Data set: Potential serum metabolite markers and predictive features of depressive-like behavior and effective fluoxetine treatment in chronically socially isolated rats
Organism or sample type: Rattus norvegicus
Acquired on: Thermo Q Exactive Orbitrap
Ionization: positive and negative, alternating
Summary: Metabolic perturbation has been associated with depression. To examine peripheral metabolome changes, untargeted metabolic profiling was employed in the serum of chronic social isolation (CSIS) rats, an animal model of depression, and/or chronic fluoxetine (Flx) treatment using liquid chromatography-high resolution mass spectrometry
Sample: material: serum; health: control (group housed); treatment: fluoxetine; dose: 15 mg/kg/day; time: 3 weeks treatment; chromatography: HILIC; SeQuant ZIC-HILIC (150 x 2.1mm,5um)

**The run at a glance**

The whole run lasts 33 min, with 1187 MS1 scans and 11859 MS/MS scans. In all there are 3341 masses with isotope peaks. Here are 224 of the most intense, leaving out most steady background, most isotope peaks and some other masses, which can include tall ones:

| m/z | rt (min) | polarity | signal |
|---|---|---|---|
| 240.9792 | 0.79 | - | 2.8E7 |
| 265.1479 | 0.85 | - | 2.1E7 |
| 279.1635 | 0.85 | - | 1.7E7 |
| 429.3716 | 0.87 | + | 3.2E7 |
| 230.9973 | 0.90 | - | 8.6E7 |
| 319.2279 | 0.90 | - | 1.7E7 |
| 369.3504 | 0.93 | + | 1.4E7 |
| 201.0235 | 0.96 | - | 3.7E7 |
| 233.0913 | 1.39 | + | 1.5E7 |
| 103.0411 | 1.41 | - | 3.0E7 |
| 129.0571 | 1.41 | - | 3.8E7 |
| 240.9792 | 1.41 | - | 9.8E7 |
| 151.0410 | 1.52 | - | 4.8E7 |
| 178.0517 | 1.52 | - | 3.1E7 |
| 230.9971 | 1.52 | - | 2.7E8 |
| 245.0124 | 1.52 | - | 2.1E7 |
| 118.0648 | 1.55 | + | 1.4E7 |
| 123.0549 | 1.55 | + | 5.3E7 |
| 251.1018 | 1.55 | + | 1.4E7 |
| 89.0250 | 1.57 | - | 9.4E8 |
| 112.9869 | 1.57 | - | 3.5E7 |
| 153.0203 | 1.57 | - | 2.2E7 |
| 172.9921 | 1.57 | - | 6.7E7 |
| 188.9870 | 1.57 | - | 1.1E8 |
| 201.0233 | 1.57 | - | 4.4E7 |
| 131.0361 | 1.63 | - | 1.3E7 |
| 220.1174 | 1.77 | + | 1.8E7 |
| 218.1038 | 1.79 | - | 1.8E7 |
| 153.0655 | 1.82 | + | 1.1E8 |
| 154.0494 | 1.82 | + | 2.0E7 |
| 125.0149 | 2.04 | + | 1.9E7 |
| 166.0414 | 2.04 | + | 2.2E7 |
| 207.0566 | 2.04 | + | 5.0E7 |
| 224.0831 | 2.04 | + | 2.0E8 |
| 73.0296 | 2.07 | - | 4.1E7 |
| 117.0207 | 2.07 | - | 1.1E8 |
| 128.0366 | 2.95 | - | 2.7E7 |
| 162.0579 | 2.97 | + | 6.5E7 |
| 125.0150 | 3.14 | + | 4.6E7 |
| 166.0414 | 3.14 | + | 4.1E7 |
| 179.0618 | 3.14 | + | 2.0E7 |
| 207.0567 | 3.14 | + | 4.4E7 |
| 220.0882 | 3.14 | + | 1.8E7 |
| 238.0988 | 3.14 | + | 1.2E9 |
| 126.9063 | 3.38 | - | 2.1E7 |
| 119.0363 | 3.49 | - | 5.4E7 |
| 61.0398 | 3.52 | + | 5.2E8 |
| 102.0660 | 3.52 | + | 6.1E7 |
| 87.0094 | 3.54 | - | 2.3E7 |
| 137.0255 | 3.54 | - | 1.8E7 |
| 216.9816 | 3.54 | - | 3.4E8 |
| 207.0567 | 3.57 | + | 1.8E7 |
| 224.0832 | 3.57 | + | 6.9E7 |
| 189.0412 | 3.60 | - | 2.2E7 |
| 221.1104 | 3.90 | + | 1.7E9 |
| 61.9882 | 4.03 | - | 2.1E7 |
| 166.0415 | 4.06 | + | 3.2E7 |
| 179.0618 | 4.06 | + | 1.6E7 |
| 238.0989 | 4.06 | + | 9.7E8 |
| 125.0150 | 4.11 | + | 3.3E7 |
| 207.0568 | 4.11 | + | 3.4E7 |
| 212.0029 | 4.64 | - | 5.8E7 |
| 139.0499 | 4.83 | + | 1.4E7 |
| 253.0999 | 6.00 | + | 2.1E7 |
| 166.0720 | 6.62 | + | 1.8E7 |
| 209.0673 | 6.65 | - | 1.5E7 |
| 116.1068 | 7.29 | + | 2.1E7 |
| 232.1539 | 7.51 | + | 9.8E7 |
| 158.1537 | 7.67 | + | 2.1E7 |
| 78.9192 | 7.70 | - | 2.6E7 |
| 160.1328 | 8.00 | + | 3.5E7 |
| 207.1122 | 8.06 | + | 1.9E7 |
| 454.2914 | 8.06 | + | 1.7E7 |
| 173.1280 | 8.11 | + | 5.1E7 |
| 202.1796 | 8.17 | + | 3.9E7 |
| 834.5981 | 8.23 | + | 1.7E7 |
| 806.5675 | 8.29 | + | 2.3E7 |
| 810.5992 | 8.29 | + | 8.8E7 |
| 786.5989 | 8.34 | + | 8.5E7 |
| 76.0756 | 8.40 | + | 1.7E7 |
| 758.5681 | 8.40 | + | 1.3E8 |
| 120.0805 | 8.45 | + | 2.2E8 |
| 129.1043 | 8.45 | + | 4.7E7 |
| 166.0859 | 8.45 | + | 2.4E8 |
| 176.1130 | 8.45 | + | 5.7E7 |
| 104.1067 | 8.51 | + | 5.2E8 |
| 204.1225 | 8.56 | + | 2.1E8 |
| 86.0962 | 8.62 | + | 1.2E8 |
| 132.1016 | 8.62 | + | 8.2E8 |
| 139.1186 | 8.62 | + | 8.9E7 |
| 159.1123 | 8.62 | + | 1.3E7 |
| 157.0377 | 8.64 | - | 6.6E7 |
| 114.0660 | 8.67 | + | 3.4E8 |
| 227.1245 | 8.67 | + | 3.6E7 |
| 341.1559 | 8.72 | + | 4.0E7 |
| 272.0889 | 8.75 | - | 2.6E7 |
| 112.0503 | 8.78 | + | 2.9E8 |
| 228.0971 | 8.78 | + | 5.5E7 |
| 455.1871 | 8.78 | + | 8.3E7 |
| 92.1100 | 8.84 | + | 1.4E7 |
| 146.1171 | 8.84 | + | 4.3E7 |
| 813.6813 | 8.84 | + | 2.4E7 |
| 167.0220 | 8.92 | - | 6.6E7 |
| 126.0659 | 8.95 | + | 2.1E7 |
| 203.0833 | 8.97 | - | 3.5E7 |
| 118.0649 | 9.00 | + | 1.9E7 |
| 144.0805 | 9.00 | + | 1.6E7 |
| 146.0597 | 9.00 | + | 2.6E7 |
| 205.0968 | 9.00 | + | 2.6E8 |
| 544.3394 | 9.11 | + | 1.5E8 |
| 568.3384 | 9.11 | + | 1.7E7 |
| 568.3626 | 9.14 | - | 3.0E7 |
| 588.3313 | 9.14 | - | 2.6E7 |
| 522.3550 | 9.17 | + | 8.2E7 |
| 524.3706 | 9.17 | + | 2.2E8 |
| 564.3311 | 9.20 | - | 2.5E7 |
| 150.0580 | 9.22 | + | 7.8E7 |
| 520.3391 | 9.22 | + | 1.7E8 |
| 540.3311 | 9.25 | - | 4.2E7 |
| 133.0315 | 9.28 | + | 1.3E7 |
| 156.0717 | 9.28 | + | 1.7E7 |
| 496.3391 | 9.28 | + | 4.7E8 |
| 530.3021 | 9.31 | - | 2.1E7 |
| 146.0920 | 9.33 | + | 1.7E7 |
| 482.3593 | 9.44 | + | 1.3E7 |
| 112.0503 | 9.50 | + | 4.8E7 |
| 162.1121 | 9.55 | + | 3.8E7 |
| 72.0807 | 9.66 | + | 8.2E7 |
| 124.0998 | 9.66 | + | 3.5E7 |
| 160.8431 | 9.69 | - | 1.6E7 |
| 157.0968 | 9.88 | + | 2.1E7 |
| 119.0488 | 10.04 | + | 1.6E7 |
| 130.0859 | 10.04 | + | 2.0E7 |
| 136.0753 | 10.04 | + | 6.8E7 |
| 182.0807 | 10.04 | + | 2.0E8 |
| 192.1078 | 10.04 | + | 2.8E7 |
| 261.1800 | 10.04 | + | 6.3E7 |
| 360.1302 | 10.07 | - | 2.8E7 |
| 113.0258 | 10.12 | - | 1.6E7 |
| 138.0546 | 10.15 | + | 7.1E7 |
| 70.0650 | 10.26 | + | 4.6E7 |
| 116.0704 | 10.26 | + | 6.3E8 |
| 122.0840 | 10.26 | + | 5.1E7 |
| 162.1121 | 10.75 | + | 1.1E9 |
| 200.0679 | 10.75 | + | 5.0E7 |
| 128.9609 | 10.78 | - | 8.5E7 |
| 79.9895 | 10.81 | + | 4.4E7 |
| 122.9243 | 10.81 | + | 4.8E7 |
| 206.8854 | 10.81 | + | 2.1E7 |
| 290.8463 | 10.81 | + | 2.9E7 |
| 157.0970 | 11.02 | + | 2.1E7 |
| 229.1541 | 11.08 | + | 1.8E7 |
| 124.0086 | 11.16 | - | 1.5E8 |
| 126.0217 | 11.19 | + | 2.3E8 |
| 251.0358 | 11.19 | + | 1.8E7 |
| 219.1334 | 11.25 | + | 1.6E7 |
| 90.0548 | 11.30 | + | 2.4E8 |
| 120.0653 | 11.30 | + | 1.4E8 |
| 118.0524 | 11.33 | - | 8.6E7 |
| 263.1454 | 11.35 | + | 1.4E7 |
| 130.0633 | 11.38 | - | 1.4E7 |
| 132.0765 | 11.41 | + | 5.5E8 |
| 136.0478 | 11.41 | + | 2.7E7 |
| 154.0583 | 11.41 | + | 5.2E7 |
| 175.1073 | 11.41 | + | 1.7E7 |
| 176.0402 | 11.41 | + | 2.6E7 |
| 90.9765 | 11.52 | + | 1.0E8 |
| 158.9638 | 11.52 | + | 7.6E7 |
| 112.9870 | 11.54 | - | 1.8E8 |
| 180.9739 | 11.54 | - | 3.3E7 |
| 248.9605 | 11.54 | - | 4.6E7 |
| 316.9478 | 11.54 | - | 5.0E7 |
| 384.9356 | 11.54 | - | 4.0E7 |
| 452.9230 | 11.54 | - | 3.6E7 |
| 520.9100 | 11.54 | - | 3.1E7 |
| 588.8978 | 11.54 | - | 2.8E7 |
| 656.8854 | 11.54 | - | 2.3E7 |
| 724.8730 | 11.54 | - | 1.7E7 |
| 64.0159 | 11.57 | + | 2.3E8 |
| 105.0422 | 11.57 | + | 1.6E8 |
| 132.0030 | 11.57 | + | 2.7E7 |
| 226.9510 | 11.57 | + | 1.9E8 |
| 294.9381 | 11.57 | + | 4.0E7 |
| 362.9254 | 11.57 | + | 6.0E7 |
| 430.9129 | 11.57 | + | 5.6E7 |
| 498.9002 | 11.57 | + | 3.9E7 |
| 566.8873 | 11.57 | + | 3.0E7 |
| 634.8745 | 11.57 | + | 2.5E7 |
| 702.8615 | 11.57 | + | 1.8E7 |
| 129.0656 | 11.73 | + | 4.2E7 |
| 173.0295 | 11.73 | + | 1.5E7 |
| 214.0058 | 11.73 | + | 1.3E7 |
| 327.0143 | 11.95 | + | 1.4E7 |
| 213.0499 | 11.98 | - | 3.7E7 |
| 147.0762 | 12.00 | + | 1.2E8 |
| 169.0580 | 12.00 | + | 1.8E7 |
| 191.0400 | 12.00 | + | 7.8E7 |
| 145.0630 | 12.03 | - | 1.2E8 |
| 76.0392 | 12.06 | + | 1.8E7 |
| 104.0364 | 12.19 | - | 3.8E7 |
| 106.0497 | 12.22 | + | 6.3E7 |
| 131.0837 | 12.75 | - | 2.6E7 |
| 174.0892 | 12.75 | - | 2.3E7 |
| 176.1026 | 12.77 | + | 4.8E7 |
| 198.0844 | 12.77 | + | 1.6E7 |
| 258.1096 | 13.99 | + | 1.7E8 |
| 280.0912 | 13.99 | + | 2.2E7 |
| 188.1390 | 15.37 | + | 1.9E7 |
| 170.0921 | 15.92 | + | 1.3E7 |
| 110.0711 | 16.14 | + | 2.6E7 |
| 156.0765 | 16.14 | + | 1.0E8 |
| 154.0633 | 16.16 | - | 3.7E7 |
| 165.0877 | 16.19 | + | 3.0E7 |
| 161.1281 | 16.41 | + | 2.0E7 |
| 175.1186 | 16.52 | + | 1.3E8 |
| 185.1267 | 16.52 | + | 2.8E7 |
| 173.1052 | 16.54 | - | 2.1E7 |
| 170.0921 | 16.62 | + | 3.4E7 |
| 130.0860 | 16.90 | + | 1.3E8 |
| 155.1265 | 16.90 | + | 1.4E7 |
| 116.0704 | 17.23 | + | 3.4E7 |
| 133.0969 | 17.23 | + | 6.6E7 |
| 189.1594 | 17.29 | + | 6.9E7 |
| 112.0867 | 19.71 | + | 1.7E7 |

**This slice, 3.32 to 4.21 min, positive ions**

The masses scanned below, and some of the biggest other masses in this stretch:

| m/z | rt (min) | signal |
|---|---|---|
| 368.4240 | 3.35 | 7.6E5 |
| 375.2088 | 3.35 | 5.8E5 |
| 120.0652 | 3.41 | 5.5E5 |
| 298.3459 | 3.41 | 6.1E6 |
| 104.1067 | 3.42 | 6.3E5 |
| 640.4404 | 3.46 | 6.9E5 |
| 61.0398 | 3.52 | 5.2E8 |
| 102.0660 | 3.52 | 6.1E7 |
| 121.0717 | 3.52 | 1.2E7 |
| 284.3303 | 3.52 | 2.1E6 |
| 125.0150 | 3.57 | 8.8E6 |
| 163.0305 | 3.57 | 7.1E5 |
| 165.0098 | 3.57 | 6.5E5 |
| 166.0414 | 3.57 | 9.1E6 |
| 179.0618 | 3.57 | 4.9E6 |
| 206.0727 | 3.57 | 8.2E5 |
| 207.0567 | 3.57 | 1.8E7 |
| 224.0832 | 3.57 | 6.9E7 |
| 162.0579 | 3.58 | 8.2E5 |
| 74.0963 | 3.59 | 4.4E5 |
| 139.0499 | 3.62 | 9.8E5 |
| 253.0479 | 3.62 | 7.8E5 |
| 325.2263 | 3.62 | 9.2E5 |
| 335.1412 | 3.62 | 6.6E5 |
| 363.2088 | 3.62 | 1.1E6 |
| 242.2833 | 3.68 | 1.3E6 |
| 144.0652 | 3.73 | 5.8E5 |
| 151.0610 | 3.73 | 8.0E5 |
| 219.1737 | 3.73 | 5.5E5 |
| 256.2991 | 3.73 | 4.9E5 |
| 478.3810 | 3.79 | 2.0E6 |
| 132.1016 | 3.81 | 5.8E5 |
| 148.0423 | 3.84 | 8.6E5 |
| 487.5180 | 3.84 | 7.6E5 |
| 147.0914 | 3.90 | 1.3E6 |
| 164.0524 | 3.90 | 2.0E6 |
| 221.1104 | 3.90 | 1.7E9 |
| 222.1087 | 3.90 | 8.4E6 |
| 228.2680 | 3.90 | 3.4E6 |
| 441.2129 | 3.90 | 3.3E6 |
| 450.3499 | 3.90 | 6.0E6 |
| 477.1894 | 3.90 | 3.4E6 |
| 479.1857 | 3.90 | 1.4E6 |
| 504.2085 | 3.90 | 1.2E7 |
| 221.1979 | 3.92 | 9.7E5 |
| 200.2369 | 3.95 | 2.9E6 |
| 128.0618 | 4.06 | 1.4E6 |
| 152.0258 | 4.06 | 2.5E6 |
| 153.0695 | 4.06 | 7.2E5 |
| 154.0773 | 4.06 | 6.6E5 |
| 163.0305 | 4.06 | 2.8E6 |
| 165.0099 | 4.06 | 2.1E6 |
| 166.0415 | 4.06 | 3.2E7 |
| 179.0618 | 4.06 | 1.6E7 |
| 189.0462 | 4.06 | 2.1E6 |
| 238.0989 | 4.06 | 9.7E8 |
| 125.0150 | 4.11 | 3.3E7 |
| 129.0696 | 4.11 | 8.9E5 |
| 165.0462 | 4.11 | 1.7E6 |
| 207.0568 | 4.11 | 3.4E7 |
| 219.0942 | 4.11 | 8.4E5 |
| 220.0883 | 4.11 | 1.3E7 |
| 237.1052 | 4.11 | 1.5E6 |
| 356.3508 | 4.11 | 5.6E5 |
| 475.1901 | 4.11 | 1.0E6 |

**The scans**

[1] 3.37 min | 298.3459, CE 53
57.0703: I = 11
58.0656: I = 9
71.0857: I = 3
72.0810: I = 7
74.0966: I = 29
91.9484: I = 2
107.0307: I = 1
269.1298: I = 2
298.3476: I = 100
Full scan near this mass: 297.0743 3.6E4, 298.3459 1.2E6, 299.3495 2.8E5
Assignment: Assigned product ions: 74.0966 C4H12N+, 72.0810 C4H10N+, 71.0857 C5H11+, 58.0656 C3H8N+, 57.0703 C4H9+. Composition C20H44N+; not identified further. Class: Organonitrogen compounds.

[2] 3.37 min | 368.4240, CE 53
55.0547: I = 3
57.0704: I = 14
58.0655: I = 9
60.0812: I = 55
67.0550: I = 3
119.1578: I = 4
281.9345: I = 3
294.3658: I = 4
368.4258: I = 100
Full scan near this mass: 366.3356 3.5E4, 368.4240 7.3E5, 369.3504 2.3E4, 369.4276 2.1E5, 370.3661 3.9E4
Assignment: Peaks explained: 60.0812 C3H10N+, 58.0655 C3H8N+, 57.0704 C4H9+. Composition C25H54N+; not identified further. Class: Organonitrogen compounds.

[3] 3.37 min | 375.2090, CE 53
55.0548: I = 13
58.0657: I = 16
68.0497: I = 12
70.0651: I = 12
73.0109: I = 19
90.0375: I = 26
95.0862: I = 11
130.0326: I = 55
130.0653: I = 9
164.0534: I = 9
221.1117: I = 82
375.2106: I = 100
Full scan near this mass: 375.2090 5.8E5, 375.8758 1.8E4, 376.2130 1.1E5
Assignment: Ranked ion formulas (unconfirmed): C21H31N2O2S+, score 0.89. If right, neutral C21H30N2O2S, [M+H]+. Under C21H31N2O2S+: peaks explained: 221.1117 C12H17N2S+, 130.0326 C5H8NOS+, 90.0375 C3H8NS+, 73.0109 C3H5S+, 58.0657 C3H8N+, 55.0548 C4H7+.

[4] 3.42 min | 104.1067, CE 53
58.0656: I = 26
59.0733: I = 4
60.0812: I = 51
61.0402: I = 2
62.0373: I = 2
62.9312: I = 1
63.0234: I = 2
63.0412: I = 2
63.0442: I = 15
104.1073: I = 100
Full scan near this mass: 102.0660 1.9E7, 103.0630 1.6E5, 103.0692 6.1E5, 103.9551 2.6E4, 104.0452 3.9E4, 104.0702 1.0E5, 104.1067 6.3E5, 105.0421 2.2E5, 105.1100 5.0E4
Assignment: Precursor loses C2H6O to 58.0656. Fragments: 60.0812 C3H10N+, 58.0656 C3H8N+. [M]+ of C5H14NO, probably Choline, C[N+](C)(C)CCO. Class: Organonitrogen compounds.
Candidates for C5H14NO [M]+, with the chance of each:
Choline, C[N+](C)(C)CCO: 0.87
other: 0.13

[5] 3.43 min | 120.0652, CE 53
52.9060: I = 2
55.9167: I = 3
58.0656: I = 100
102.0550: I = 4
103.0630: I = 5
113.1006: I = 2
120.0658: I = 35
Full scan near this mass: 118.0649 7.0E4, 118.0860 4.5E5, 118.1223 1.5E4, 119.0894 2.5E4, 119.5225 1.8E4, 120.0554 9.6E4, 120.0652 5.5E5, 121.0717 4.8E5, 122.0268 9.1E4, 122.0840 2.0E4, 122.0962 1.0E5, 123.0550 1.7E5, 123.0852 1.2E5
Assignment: Assigned ions: 102.0550 C4H8NO2+, 58.0656 C3H8N+. Composition C4H10NO3+; not identified further. Class: Carboxylic acids and derivatives.
Candidates for C4H9NO3 [M+H]+, with the chance of each:
2-hydroxy-N,N-dimethyl-2-oxoethanamine oxide, C[N+](C)([O-])CC(=O)O (in silico): 0.07
2-[hydroxy(methyl)amino]propanoic acid, CC(C(=O)O)N(C)O (in silico): 0.04
other: 0.89

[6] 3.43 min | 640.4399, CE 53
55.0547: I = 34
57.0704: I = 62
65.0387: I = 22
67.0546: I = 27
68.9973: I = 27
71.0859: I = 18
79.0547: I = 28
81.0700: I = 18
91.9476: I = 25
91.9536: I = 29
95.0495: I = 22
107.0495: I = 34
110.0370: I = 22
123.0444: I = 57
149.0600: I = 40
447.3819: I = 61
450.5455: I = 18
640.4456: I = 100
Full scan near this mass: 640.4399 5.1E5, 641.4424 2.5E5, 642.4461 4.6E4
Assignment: Assigned ions: 149.0600 C9H9O2+, 123.0444 C7H7O2+, 57.0704 C4H9+. Likely formula C35H58O9 ([M+NH4]+, ion C35H62NO9+).
Candidates for C35H58O9 [M+NH4]+, with the chance of each:
CCCCCCCCCCCCCCCCCCCCCC(=O)Cc1cc(O)cc(OC2OC(C(=O)O)C(O)C(O)C2O)c1 (in silico): 0.22
other: 0.78

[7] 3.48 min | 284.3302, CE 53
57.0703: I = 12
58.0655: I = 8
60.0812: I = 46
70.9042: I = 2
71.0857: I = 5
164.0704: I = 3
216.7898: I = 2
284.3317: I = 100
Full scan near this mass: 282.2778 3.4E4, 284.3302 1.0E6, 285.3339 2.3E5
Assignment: Fragment formulas: 60.0812 C3H10N+, 58.0655 C3H8N+, 57.0703 C4H9+. Likely formula C19H42N ([M]+, ion C19H42N+). Class: Organonitrogen compounds.
Candidates for C19H42N [M]+, with the chance of each:
cetrimonium, CCCCCCCCCCCCCCCC[N+](C)(C)C: 0.17
other: 0.83

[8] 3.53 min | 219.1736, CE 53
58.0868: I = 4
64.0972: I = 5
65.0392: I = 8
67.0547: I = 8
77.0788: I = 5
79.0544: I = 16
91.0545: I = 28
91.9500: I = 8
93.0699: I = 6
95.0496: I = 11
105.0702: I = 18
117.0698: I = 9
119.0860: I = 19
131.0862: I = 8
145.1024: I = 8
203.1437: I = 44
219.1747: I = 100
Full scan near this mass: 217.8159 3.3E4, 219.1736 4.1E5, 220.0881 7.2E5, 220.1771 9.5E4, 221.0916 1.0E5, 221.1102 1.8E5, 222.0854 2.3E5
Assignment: Composition C15H23O+; not identified further.

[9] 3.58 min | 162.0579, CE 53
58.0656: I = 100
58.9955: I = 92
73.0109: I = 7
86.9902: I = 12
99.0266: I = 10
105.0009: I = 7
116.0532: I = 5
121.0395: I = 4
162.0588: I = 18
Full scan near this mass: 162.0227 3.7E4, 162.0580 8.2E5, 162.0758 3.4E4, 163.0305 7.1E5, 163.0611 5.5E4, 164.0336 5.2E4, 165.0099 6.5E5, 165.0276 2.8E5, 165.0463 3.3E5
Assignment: Fragment formulas: 58.9955 C2H3S+, 58.0656 C3H8N+. Composition C6H12NO2S+; not identified further. Class: Carboxylic acids and derivatives.

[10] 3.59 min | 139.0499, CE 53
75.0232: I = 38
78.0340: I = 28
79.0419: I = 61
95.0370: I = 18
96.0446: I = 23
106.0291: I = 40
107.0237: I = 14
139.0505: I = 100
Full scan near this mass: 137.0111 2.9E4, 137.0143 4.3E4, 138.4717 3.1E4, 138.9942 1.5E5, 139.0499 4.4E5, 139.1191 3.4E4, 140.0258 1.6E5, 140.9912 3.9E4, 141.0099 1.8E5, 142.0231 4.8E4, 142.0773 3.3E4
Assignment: Assigned ions: 96.0446 C5H6NO+, 78.0340 C5H4N+. Composition C6H7N2O2+; not identified further. Class: Pyridines and derivatives.

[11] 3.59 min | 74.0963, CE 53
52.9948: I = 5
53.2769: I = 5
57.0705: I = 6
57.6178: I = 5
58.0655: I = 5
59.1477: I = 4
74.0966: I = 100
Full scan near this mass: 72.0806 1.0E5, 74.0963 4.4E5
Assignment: Precursor loses NH3 to 57.0705. Assigned ions: 58.0655 C3H8N+, 57.0705 C4H9+. Likely formula C4H11N ([M+H]+, ion C4H12N+).

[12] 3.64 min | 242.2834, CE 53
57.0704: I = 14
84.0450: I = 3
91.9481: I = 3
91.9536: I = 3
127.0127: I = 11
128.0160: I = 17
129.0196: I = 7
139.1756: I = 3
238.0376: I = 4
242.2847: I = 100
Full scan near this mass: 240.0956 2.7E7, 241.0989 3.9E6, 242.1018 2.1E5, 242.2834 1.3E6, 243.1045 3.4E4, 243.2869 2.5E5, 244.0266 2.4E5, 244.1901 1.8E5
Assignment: Composition C16H36N+; not identified further. A better scan would help confirm this.

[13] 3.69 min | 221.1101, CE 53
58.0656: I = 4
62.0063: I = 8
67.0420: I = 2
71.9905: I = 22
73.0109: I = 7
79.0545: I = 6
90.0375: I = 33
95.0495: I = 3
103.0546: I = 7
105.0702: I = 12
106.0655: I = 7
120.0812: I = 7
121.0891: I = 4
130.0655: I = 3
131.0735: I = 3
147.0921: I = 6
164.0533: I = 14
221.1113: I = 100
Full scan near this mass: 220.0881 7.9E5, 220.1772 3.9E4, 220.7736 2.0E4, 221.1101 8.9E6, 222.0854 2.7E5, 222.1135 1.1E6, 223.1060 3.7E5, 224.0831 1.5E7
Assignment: Assigned ions: 90.0375 C3H8NS+, 71.9905 C2H2NS+. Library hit: Xylazine; C12H16N2S; [M+H]+; Cc1cccc(C)c1NC1=NCCCS1. Compound class: Benzenoids > Benzene and substituted derivatives.

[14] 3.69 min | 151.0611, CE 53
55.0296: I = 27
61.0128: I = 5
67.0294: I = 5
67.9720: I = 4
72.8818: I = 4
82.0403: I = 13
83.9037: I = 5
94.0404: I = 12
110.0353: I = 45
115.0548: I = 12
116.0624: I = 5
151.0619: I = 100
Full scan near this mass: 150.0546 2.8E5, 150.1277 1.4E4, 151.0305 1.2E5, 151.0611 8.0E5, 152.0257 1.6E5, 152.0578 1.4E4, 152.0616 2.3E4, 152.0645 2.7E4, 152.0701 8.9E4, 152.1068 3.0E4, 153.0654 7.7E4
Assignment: Assigned ions: 110.0353 C4H4N3O+, 94.0404 C4H4N3+, 82.0403 C3H4N3+, 55.0296 C2H3N2+. Composition C6H7N4O+; not identified further. Class: Imidazopyrimidines.

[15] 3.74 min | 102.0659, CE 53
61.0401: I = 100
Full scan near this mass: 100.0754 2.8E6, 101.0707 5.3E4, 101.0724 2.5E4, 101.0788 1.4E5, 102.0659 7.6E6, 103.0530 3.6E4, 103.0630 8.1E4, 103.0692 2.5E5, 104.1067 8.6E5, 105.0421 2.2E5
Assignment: Composition C3H8N3O+; not identified further. A better scan would help confirm this.

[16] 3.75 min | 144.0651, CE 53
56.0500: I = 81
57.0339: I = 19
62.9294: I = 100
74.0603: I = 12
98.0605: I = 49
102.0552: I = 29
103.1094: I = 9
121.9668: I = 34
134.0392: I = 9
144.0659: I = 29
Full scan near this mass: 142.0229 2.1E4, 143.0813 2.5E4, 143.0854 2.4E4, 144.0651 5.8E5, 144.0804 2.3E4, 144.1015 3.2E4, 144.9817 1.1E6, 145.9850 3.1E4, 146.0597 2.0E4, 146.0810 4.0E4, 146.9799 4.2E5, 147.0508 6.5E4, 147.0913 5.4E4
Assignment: Precursor loses C2H2O to 102.0552, CH2O2 to 98.0605. Assigned product ions: 98.0605 C5H8NO+, 56.0500 C3H6N+. Best ion formula, uncertain: C6H10NO3+.
Candidates for C6H9NO3 [M+H]+, with the chance of each:
2,5-dimethyl-4,5-dihydro-1,3-oxazole-4-carboxylic acid, CC1=NC(C(=O)O)C(C)O1: 0.18
CC1=NC(C(=O)O)CCO1 (in silico): 0.07
O=C1CCCC(C(=O)O)N1: 0.04
other: 0.71

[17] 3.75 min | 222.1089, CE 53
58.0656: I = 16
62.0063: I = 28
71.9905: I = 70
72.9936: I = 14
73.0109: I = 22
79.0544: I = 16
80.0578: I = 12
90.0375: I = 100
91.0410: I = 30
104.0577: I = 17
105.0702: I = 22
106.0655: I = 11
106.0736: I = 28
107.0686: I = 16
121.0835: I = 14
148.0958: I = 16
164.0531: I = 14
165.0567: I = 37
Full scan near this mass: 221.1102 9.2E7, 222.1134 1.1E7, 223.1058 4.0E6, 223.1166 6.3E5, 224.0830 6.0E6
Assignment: No confident match or formula. The spectrum may be mixed.

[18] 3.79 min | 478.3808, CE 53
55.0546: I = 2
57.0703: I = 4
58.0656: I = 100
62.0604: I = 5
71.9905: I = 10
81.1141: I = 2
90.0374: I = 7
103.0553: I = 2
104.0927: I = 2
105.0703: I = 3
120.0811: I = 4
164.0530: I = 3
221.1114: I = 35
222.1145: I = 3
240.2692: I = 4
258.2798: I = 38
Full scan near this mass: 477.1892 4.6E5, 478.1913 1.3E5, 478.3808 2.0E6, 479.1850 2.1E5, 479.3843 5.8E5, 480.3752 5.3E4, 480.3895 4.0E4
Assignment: Ranked ion formulas (unconfirmed): C28H52N3OS+, score 0.13.

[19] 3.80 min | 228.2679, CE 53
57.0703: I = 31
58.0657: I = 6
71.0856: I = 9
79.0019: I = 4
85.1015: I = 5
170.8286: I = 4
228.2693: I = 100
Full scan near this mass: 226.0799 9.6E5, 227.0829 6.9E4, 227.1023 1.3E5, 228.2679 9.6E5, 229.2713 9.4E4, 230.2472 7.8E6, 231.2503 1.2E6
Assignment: Fragment formulas: 71.0856 C5H11+, 57.0703 C4H9+. Composition C15H34N+; not identified further. Class: Organonitrogen compounds.

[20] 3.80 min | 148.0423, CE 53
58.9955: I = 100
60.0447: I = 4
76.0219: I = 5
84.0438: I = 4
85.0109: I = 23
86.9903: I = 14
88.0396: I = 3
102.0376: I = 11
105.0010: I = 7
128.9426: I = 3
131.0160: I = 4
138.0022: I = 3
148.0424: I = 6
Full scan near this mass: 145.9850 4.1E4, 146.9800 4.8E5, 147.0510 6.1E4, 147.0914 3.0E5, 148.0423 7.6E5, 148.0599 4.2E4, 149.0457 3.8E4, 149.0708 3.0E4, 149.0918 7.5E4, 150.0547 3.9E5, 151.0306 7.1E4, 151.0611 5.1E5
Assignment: Assigned ions: 105.0010 C3H5O2S+, 102.0376 C4H8NS+, 86.9903 C3H3OS+, 85.0109 C4H5S+, 76.0219 C2H6NS+, 58.9955 C2H3S+. Composition C5H10NO2S+; not identified further. Class: Carboxylic acids and derivatives.

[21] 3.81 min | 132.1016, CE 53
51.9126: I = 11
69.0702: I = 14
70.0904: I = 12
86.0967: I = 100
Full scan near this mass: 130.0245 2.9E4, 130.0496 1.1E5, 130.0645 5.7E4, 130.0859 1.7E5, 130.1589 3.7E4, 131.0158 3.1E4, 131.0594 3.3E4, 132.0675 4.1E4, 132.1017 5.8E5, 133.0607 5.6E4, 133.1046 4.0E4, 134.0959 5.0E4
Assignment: Assigned product ions: 86.0967 C5H12N+, 69.0702 C5H9+. Likely formula C6H13NO2 ([M+H]+, ion C6H14NO2+). Class: Carboxylic acids and derivatives.
Candidates for C6H13NO2 [M+H]+, with the chance of each:
Leucine, CC(C)CC(N)C(=O)O: 0.34
Isoleucine, CCC(C)C(N)C(=O)O: 0.14
Norleucine, CCCCC(N)C(=O)O: 0.08
other: 0.44

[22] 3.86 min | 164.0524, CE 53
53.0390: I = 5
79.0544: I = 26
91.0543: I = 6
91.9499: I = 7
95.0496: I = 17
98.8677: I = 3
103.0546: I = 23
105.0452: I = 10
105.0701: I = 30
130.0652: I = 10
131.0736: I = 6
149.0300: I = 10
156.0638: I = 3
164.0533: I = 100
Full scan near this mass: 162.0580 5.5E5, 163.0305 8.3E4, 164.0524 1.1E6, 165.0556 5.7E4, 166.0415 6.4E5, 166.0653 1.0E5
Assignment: Assigned product ions: 130.0652 C9H8N+, 105.0701 C8H9+, 103.0546 C8H7+, 91.0543 C7H7+, 79.0544 C6H7+, 53.0390 C4H5+. Composition C9H10NS+; not identified further.

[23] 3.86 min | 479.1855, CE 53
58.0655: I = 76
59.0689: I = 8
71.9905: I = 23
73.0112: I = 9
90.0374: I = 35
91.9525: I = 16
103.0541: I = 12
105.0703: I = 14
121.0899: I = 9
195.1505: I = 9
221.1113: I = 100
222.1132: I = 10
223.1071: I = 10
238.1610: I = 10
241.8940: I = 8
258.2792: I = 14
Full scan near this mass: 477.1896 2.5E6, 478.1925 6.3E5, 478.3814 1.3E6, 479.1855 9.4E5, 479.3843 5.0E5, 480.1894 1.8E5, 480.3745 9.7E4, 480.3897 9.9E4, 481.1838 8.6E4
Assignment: No confident match or formula.

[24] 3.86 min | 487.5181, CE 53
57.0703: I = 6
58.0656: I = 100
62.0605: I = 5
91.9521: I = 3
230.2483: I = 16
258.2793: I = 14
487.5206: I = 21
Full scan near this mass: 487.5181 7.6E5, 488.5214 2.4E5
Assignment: No confident match or formula.

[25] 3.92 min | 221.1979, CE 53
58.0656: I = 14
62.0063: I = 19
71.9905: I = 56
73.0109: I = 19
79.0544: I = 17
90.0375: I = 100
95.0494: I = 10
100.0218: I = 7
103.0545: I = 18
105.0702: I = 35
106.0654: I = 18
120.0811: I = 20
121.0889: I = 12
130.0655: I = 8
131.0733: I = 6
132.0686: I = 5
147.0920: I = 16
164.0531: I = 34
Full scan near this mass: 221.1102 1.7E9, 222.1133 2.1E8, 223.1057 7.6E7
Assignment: Unassigned. The spectrum may be mixed.

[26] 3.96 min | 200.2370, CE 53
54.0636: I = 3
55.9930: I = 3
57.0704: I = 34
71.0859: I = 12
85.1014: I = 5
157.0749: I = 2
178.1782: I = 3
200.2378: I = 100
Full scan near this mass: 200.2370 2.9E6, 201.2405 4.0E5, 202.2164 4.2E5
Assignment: Composition C13H30N+; not identified further. Class: Organonitrogen compounds.

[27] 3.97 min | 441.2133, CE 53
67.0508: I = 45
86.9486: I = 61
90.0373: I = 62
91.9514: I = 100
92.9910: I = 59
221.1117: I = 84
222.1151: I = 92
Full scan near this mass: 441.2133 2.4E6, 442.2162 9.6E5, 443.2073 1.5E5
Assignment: This mass peaks at the same time as that of scan 13, and the two masses fit one molecule, C12H16N2S, as [M+H]+ there and [2M+H]+ here. The ion is then C24H33N4S2+.

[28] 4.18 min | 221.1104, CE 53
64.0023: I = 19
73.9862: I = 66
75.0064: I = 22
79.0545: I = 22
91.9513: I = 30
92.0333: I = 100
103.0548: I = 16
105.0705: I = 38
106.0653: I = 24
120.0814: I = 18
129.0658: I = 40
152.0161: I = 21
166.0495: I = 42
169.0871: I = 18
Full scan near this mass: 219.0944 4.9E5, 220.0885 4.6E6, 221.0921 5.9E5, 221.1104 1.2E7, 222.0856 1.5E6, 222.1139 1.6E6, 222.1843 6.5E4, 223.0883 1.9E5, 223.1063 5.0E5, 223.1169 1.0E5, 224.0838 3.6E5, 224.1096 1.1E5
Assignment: Composition C12H17N2S+; not identified further. A better scan would help confirm this. Some main peaks are unassigned, so the spectrum may be mixed.

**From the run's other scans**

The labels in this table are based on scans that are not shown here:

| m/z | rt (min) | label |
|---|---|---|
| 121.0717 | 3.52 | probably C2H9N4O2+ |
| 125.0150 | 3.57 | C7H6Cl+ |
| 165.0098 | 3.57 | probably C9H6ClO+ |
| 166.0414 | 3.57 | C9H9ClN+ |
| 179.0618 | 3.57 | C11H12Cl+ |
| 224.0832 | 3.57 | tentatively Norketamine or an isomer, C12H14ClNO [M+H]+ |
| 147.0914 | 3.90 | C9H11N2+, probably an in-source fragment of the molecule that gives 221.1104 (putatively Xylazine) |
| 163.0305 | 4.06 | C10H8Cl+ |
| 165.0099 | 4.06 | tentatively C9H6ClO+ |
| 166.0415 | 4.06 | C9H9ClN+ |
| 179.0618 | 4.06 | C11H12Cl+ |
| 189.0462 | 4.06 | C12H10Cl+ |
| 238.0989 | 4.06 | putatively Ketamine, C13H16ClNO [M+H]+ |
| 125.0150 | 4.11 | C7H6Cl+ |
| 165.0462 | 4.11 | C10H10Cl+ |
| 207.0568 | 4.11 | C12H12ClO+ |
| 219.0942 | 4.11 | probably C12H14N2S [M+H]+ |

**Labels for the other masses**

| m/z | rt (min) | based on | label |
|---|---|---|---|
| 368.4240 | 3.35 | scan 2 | C25H54N+ |
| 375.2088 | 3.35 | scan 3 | no label |
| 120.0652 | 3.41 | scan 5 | C4H10NO3+ |
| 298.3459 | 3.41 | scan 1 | C20H44N+ |
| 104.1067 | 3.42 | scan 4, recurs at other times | likely Choline, C5H14NO [M]+ (perhaps background, or a peak's tail) |
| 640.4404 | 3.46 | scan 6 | probably C35H58O9 [M+NH4]+ |
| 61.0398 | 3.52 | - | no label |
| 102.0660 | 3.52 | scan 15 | probably C3H8N3O+ |
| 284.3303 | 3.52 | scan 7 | probably C19H42N [M]+ |
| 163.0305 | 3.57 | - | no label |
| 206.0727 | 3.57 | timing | probably [M+H-H2O]+ of the molecule that gives 224.0832 (tentatively Norketamine or an isomer) |
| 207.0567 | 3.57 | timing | probably [M+H-NH3]+ of the molecule that gives 224.0832 (tentatively Norketamine or an isomer) |
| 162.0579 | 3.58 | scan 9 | C6H12NO2S+ |
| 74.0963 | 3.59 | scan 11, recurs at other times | probably C4H11N [M+H]+ (perhaps background, or a peak's tail) |
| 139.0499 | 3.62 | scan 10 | C6H7N2O2+ |
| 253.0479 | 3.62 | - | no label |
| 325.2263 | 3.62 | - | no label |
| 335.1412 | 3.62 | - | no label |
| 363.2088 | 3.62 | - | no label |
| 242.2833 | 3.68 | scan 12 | probably C16H36N+ |
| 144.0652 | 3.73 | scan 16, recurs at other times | tentatively C6H10NO3+ (perhaps background, or a peak's tail) |
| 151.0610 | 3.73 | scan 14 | C6H7N4O+ |
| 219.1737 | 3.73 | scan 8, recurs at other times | C15H23O+ (perhaps background, or a peak's tail) |
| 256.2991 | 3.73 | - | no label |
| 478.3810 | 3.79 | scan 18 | no label |
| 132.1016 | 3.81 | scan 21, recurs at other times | probably C6H13NO2 [M+H]+ (perhaps background, or a peak's tail) |
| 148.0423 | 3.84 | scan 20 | C5H10NO2S+ |
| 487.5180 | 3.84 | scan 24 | no label |
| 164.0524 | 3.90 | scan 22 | C9H10NS+ |
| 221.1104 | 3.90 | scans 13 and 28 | putatively Xylazine, C12H16N2S [M+H]+ |
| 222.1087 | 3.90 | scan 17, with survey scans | probably an isotope peak of 221.1104 |
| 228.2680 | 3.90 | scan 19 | C15H34N+ |
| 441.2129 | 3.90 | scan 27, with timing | probably [2M+H]+ of the molecule that gives 221.1104 (putatively Xylazine) |
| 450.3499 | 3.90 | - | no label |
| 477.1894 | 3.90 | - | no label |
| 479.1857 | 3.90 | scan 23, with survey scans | probably an isotope peak of 477.1894 |
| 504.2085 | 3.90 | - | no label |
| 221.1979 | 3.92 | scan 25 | no label |
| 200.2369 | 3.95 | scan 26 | C13H30N+ |
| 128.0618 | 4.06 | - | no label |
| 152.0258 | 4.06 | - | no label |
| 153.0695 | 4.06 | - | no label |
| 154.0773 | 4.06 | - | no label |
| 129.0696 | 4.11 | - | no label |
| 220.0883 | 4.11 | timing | probably [M+H-H2O]+ of the molecule that gives 238.0989 (putatively Ketamine) |
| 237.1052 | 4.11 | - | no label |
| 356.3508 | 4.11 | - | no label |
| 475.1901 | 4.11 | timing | probably [2M+H]+ of the molecule that gives 238.0989 (putatively Ketamine) |

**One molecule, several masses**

- At 3.57 min, 3 masses probably come from one molecule, tentatively Norketamine or an isomer (C12H14ClNO): 224.0832 [M+H]+, 206.0727 [M+H-H2O]+ and 207.0567 [M+H-NH3]+.
- At 3.90 min, 3 masses probably come from one molecule, putatively Xylazine (C12H16N2S): 221.1104 [M+H]+, 441.2129 [2M+H]+ and 147.0914 fragment.
- At 4.06 min, 3 masses probably come from one molecule, putatively Ketamine (C13H16ClNO): 238.0989 [M+H]+, 220.0883 [M+H-H2O]+ and 475.1901 [2M+H]+.